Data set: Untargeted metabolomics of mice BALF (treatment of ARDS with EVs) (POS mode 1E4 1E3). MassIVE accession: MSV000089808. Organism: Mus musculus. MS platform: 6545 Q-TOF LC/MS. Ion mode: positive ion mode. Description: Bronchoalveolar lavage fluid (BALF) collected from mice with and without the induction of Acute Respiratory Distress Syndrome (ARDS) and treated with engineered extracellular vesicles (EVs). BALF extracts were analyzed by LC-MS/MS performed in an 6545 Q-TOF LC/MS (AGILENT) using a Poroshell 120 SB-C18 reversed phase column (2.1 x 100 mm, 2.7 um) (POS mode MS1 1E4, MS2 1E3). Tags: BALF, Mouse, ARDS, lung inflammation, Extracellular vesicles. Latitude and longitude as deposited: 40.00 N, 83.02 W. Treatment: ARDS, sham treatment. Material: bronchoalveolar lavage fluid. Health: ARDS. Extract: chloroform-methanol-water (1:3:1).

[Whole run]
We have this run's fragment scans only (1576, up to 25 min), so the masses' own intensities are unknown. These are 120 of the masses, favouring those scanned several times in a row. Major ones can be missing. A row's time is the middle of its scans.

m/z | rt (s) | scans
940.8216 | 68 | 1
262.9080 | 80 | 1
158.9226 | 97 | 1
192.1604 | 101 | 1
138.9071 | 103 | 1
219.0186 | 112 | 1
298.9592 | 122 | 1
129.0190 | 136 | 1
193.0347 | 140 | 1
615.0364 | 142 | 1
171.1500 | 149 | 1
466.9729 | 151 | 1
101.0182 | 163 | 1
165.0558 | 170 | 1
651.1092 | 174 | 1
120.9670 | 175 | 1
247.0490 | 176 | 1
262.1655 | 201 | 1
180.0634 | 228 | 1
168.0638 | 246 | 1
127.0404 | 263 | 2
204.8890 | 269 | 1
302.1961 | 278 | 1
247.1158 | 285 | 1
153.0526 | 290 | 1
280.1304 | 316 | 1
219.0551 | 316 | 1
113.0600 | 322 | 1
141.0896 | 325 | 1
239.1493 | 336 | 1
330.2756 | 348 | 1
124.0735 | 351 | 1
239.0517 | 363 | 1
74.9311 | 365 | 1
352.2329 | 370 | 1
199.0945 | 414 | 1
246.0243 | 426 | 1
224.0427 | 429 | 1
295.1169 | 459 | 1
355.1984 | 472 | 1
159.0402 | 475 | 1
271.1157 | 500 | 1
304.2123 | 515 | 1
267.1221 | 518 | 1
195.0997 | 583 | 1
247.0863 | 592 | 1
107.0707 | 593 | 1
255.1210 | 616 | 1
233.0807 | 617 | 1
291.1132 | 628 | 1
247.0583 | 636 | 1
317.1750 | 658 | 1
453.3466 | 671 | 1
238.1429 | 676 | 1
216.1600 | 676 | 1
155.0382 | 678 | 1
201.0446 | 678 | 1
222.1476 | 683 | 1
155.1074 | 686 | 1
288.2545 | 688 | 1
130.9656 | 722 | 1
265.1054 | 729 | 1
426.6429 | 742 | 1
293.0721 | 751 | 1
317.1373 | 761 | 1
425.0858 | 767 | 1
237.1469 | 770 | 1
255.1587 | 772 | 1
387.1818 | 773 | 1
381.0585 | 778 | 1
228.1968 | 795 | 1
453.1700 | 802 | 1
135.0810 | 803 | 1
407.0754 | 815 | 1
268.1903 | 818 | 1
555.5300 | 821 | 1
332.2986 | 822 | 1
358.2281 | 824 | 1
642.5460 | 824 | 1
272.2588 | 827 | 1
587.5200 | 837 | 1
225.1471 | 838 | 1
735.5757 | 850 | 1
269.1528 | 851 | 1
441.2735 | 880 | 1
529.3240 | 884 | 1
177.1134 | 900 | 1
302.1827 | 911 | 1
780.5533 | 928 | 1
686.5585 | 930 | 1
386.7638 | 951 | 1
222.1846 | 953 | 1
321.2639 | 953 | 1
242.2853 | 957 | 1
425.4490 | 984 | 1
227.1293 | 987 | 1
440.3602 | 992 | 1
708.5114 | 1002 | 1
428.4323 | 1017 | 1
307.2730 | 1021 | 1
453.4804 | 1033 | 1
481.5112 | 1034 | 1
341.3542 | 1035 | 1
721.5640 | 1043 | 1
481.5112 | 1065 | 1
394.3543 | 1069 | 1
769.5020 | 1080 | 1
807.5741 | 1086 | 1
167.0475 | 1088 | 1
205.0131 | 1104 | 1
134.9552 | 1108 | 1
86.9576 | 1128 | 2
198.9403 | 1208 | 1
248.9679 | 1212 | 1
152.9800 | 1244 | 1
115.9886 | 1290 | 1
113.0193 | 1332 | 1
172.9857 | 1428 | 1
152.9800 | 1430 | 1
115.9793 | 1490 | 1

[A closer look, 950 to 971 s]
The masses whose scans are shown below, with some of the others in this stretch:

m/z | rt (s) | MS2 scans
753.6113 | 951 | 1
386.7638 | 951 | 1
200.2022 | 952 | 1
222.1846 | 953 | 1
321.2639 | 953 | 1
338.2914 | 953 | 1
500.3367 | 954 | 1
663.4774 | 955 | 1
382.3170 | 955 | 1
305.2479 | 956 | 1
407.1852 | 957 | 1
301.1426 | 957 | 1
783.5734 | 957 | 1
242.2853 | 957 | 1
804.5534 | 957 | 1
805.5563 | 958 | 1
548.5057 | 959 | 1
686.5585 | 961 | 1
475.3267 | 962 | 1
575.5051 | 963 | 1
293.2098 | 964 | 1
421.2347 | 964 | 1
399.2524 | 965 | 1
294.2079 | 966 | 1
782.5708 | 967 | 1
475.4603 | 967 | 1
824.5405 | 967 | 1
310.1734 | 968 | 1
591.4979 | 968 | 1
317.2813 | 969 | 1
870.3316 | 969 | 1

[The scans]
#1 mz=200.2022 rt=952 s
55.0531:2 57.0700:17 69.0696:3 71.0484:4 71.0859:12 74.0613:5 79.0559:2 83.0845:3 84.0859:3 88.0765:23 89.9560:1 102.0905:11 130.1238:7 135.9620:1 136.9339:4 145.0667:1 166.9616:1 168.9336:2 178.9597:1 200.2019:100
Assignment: Tentatively N-(8-methylnonyl)acetamide, CC(=O)NCCCCCCCC(C)C (C12H25NO, [M+H]+). A better scan would help confirm this. (p = 0.52).
Structure candidates for C12H25NO [M+H]+, most likely first: N-(8-methylnonyl)acetamide, CC(=O)NCCCCCCCC(C)C (52%); N-decylacetamide, CCCCCCCCCCNC(C)=O (14%); not listed (34%)
Peak assignments: 200.2019: C12H26NO+ (precursor); 130.1238: C7H16NO+ (C5H10 lost); 102.0905: C5H12NO+ (C7H14 lost); 88.0765: C4H10NO+; 71.0859: C5H11+; 71.0484: C4H7O+; 69.0696: C5H9+; 57.0700: C4H9+

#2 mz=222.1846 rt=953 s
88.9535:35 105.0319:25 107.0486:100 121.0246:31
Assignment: Elutes with scan 1, and together they fit one molecule, C12H25NO, as [M+H]+ there and [M+Na]+ here. The ion is then C12H25NNaO+.

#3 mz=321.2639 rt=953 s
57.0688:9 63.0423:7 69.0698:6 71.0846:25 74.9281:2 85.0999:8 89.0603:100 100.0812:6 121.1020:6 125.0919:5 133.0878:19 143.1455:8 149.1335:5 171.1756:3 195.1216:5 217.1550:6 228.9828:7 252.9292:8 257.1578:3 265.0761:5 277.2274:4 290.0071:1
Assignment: Tentative composition C17H37O5+. Another ion of the same compound would help confirm this. (p = 0.67).
Peak assignments: 149.1335: C11H17+; 121.1020: C9H13+; 69.0698: C5H9+

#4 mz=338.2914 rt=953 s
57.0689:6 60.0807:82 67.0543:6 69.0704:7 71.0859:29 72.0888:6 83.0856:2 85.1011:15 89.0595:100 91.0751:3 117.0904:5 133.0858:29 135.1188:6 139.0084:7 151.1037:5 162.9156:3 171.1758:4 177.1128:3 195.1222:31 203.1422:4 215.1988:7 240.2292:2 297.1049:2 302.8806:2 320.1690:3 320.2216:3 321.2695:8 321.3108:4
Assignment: Composition C17H40NO5+; not identified further. (p = 0.98). Class: Organooxygen compounds.
Peak assignments: 195.1222: C8H19O5+; 117.0904: C6H13O2+; 85.1011: C6H13+; 71.0859: C5H11+; 69.0704: C5H9+; 67.0543: C5H7+; 57.0689: C4H9+

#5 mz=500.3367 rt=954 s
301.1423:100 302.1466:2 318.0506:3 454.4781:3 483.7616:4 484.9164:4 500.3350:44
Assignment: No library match. Formula candidates: C23H51NO8P+ 0.11.

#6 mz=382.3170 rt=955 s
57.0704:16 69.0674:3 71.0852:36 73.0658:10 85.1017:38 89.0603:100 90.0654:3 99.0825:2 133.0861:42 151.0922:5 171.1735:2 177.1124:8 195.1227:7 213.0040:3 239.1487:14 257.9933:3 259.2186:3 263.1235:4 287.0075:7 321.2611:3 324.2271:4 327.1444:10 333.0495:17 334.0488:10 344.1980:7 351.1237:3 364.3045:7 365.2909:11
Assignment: Tentatively 3,6,9,12,15-Pentaoxatetracosan-1-ol, CCCCCCCCCOCCOCCOCCOCCOCCO or a related isomer (C19H40O6, [M+NH4]+). (p = 0.51). Class: Organooxygen compounds.
Structure candidates for C19H40O6 [M+NH4]+, most likely first: 3,6,9,12,15-Pentaoxatetracosan-1-ol, CCCCCCCCCOCCOCCOCCOCCOCCO (37%); CCC(C)CCCCCOCCOCCOCCOCCOCCO (7%); CCCCCCC(C)COCCOCCOCCOCCOCCO (7%); CCCC(C)CCCCOCCOCCOCCOCCOCCO (5%); CCCCCC(C)CCOCCOCCOCCOCCOCCO (5%); not listed (39%)
Peak assignments: 365.2909: C19H41O6+ (NH3 lost); 364.3045: C19H42NO5+ (H2O lost); 239.1487: C10H23O6+; 195.1227: C8H19O5+; 177.1124: C8H17O4+; 133.0861: C6H13O3+; 89.0603: C4H9O2+; 85.1017: C6H13+; 73.0658: C4H9O+; 71.0852: C5H11+; 57.0704: C4H9+

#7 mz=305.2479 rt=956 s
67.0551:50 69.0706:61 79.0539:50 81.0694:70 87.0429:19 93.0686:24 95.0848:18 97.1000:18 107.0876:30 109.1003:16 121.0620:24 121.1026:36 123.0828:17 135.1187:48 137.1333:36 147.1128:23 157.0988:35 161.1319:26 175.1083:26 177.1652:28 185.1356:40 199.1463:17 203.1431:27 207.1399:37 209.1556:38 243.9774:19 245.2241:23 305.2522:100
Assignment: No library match. Formula candidates: C20H33O2+ 0.44.

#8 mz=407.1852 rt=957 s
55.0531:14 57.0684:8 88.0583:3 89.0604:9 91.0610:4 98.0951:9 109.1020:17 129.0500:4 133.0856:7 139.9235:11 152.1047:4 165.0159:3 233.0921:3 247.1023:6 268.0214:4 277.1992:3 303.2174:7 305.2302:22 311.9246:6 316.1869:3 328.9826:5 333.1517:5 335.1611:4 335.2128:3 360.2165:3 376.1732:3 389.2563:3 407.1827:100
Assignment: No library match. No confident formula.

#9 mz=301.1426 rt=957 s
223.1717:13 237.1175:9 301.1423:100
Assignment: Tentative composition C16H22NaO4+. A better scan would help confirm this.

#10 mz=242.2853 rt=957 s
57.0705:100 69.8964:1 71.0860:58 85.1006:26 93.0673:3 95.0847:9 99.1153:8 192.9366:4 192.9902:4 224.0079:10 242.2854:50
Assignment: Composition C16H36N+; not identified further. (p = 1.00).
Peak assignments: 242.2854: C16H36N+ (precursor); 85.1006: C6H13+; 71.0860: C5H11+; 57.0705: C4H9+

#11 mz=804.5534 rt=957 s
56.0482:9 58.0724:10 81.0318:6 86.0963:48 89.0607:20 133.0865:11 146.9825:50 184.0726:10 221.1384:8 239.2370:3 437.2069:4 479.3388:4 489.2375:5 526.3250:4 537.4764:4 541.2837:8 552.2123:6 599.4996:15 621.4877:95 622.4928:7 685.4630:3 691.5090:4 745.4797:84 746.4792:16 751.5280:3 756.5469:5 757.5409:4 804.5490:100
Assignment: Ion C44H80NNaO8P+, likely [M+Na]+ of C44H80NO8P; structure open. (p = 0.97).
Peak assignments: 804.5490: C44H80NNaO8P+ (precursor); 745.4797: C41H71NaO8P+ (C3H9N lost); 691.5090: C41H72O6P+; 599.4996: C37H68NaO4+; 526.3250: C26H50NNaO6P+; 489.2375: C25H39NaO6P+; 146.9825: C2H5NaO4P+; 86.0963: C5H12N+; 81.0318: C3H6NaO+

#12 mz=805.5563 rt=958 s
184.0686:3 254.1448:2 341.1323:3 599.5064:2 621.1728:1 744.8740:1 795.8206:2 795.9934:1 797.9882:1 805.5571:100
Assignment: Tentative composition C44H80NNaO8P+. What was isolated is the M+1 isotope of that ion.

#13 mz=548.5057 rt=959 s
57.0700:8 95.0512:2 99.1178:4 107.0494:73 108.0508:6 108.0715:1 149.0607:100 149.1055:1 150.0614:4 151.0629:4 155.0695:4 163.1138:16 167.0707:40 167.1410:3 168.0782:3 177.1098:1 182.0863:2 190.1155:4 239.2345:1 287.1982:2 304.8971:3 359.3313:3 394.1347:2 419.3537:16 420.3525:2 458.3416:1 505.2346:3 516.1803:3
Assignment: Tentatively Irganox 1076, CCCCCCCCCCCCCCCCCCOC(=O)CCc1cc(C(C)(C)C)c(O)c(C(C)(C)C)c1 or a related isomer (C35H62O3, [M+NH4]+). (p = 0.64).
Peak assignments: 419.3537: C27H47O3+; 167.0707: C9H11O3+; 149.0607: C9H9O2+; 107.0494: C7H7O+; 57.0700: C4H9+

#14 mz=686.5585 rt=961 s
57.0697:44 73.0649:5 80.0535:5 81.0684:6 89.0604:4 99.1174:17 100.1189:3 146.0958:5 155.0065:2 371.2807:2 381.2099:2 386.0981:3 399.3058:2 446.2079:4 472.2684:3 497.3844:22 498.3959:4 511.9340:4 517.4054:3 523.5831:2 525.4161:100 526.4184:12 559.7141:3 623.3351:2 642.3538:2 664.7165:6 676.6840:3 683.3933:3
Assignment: Ion C39H76NO8+, likely [M+NH4]+ of C39H72O8; structure open. (p = 0.95).
Structure candidates for C39H72O8 [M+NH4]+, most likely first: CCCCCCCCCC(=O)OCC(COC(=O)C(CC)CCCC)(COC(=O)C(CC)CCCC)COC(=O)C(CC)CCCC (in silico) (13%); not listed (87%)
Peak assignments: 525.4161: C31H57O6+; 497.3844: C29H53O6+; 99.1174: C7H15+; 73.0649: C4H9O+; 57.0697: C4H9+

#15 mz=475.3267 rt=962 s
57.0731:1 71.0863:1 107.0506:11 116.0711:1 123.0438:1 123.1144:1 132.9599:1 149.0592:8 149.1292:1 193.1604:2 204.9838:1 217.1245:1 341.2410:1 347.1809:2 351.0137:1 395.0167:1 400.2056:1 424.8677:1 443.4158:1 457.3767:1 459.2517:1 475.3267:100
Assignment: Composition C23H48NaO8+; not identified further. Another ion of the same compound would help confirm this.

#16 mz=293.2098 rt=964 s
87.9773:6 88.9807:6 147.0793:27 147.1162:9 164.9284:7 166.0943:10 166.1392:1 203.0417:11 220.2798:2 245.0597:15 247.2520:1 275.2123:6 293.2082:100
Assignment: Composition C16H30NaO3+; not identified further. Another ion of the same compound would help confirm this.

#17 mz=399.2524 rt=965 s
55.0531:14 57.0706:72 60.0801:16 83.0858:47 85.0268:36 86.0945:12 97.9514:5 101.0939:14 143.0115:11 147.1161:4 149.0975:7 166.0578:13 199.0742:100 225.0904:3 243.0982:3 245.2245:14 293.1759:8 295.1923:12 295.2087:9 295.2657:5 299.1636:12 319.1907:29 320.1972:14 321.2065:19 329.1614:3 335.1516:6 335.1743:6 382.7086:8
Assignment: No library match. No confident formula.

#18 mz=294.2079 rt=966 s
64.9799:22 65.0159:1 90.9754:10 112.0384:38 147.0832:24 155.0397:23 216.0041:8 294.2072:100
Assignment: Tentative composition C17H28NO3+. A better scan would help confirm this.

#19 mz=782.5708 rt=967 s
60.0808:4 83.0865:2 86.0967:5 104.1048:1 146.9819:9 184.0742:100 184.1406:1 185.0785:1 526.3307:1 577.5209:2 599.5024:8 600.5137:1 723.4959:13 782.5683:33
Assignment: Composition C42H82NNaO8P+; not identified further. (p = 0.97).
Peak assignments: 782.5683: C42H82NNaO8P+ (precursor); 723.4959: C39H73NaO8P+ (C3H9N lost); 146.9819: C2H5NaO4P+; 86.0967: C5H12N+

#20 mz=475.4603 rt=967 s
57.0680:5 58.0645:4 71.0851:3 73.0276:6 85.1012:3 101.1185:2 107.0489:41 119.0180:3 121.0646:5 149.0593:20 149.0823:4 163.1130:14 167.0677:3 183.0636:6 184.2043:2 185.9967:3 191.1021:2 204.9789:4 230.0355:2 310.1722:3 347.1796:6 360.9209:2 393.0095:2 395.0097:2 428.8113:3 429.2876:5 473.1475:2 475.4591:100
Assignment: Tentative composition C29H60N2NaO+. Another ion of the same compound would help confirm this.

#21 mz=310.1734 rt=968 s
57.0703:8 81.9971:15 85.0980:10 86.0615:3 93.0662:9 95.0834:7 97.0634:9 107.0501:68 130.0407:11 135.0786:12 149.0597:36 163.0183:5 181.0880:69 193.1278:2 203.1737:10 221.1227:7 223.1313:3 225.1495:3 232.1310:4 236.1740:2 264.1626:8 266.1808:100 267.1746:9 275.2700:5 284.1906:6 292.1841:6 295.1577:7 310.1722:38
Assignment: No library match. No confident formula.

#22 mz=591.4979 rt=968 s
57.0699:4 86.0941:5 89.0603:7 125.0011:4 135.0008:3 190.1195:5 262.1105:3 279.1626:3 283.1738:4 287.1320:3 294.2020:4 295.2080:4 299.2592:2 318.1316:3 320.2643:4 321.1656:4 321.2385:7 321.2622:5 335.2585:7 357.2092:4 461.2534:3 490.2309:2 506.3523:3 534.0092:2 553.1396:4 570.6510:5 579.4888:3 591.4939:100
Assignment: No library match. No confident formula.

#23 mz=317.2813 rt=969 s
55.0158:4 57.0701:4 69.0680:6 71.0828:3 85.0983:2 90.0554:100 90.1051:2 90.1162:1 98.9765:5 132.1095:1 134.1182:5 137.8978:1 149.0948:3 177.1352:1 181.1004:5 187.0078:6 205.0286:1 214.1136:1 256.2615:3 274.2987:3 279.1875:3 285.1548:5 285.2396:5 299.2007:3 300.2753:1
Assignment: Tentative composition C17H37N2O3+. (p = 0.57).
Structure candidates for C17H33NO3 [M+NH4]+, most likely first: Ala-C14:0, CCCCCCCCCCCCCC(=O)NC(C)C(=O)O (14%); not listed (86%)
Peak assignments: 134.1182: C6H16NO2+; 90.0554: C3H8NO2+; 57.0701: C4H9+

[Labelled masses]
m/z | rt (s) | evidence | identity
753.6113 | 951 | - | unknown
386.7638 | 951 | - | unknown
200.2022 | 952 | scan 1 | tentatively N-(8-methylnonyl)acetamide, C12H25NO [M+H]+
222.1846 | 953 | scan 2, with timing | probably [M+Na]+ of the molecule that gives 200.2022 (tentatively N-(8-methylnonyl)acetamide)
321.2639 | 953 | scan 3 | tentatively C17H37O5+
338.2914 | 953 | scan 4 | C17H40NO5+
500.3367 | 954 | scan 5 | unknown
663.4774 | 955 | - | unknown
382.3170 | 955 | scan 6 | tentatively 3,6,9,12,15-Pentaoxatetracosan-1-ol or an isomer, C19H40O6 [M+NH4]+, usually a lab contaminant
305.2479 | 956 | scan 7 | unknown
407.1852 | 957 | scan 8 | unknown
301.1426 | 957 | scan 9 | tentatively C16H22NaO4+
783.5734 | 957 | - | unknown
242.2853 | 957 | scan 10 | C16H36N+
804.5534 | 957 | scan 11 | probably C44H80NO8P [M+Na]+
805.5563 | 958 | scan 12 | perhaps an isotope peak of C44H80NNaO8P+
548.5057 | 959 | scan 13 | tentatively Irganox 1076 or an isomer, C35H62O3 [M+NH4]+, usually a lab contaminant
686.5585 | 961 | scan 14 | probably C39H72O8 [M+NH4]+
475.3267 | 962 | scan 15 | probably C23H48NaO8+
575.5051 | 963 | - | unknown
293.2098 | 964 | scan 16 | probably C16H30NaO3+
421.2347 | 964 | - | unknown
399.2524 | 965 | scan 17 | unknown
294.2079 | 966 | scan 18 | tentatively C17H28NO3+
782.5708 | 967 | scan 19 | C42H82NNaO8P+
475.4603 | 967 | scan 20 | tentatively C29H60N2NaO+
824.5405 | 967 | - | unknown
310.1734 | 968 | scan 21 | unknown
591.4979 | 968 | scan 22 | unknown
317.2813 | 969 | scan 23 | tentatively C17H37N2O3+
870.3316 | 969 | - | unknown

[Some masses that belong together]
- At 952 s, 2 masses probably come from one molecule, tentatively N-(8-methylnonyl)acetamide (C12H25NO): 200.2022 [M+H]+ and 222.1846 [M+Na]+.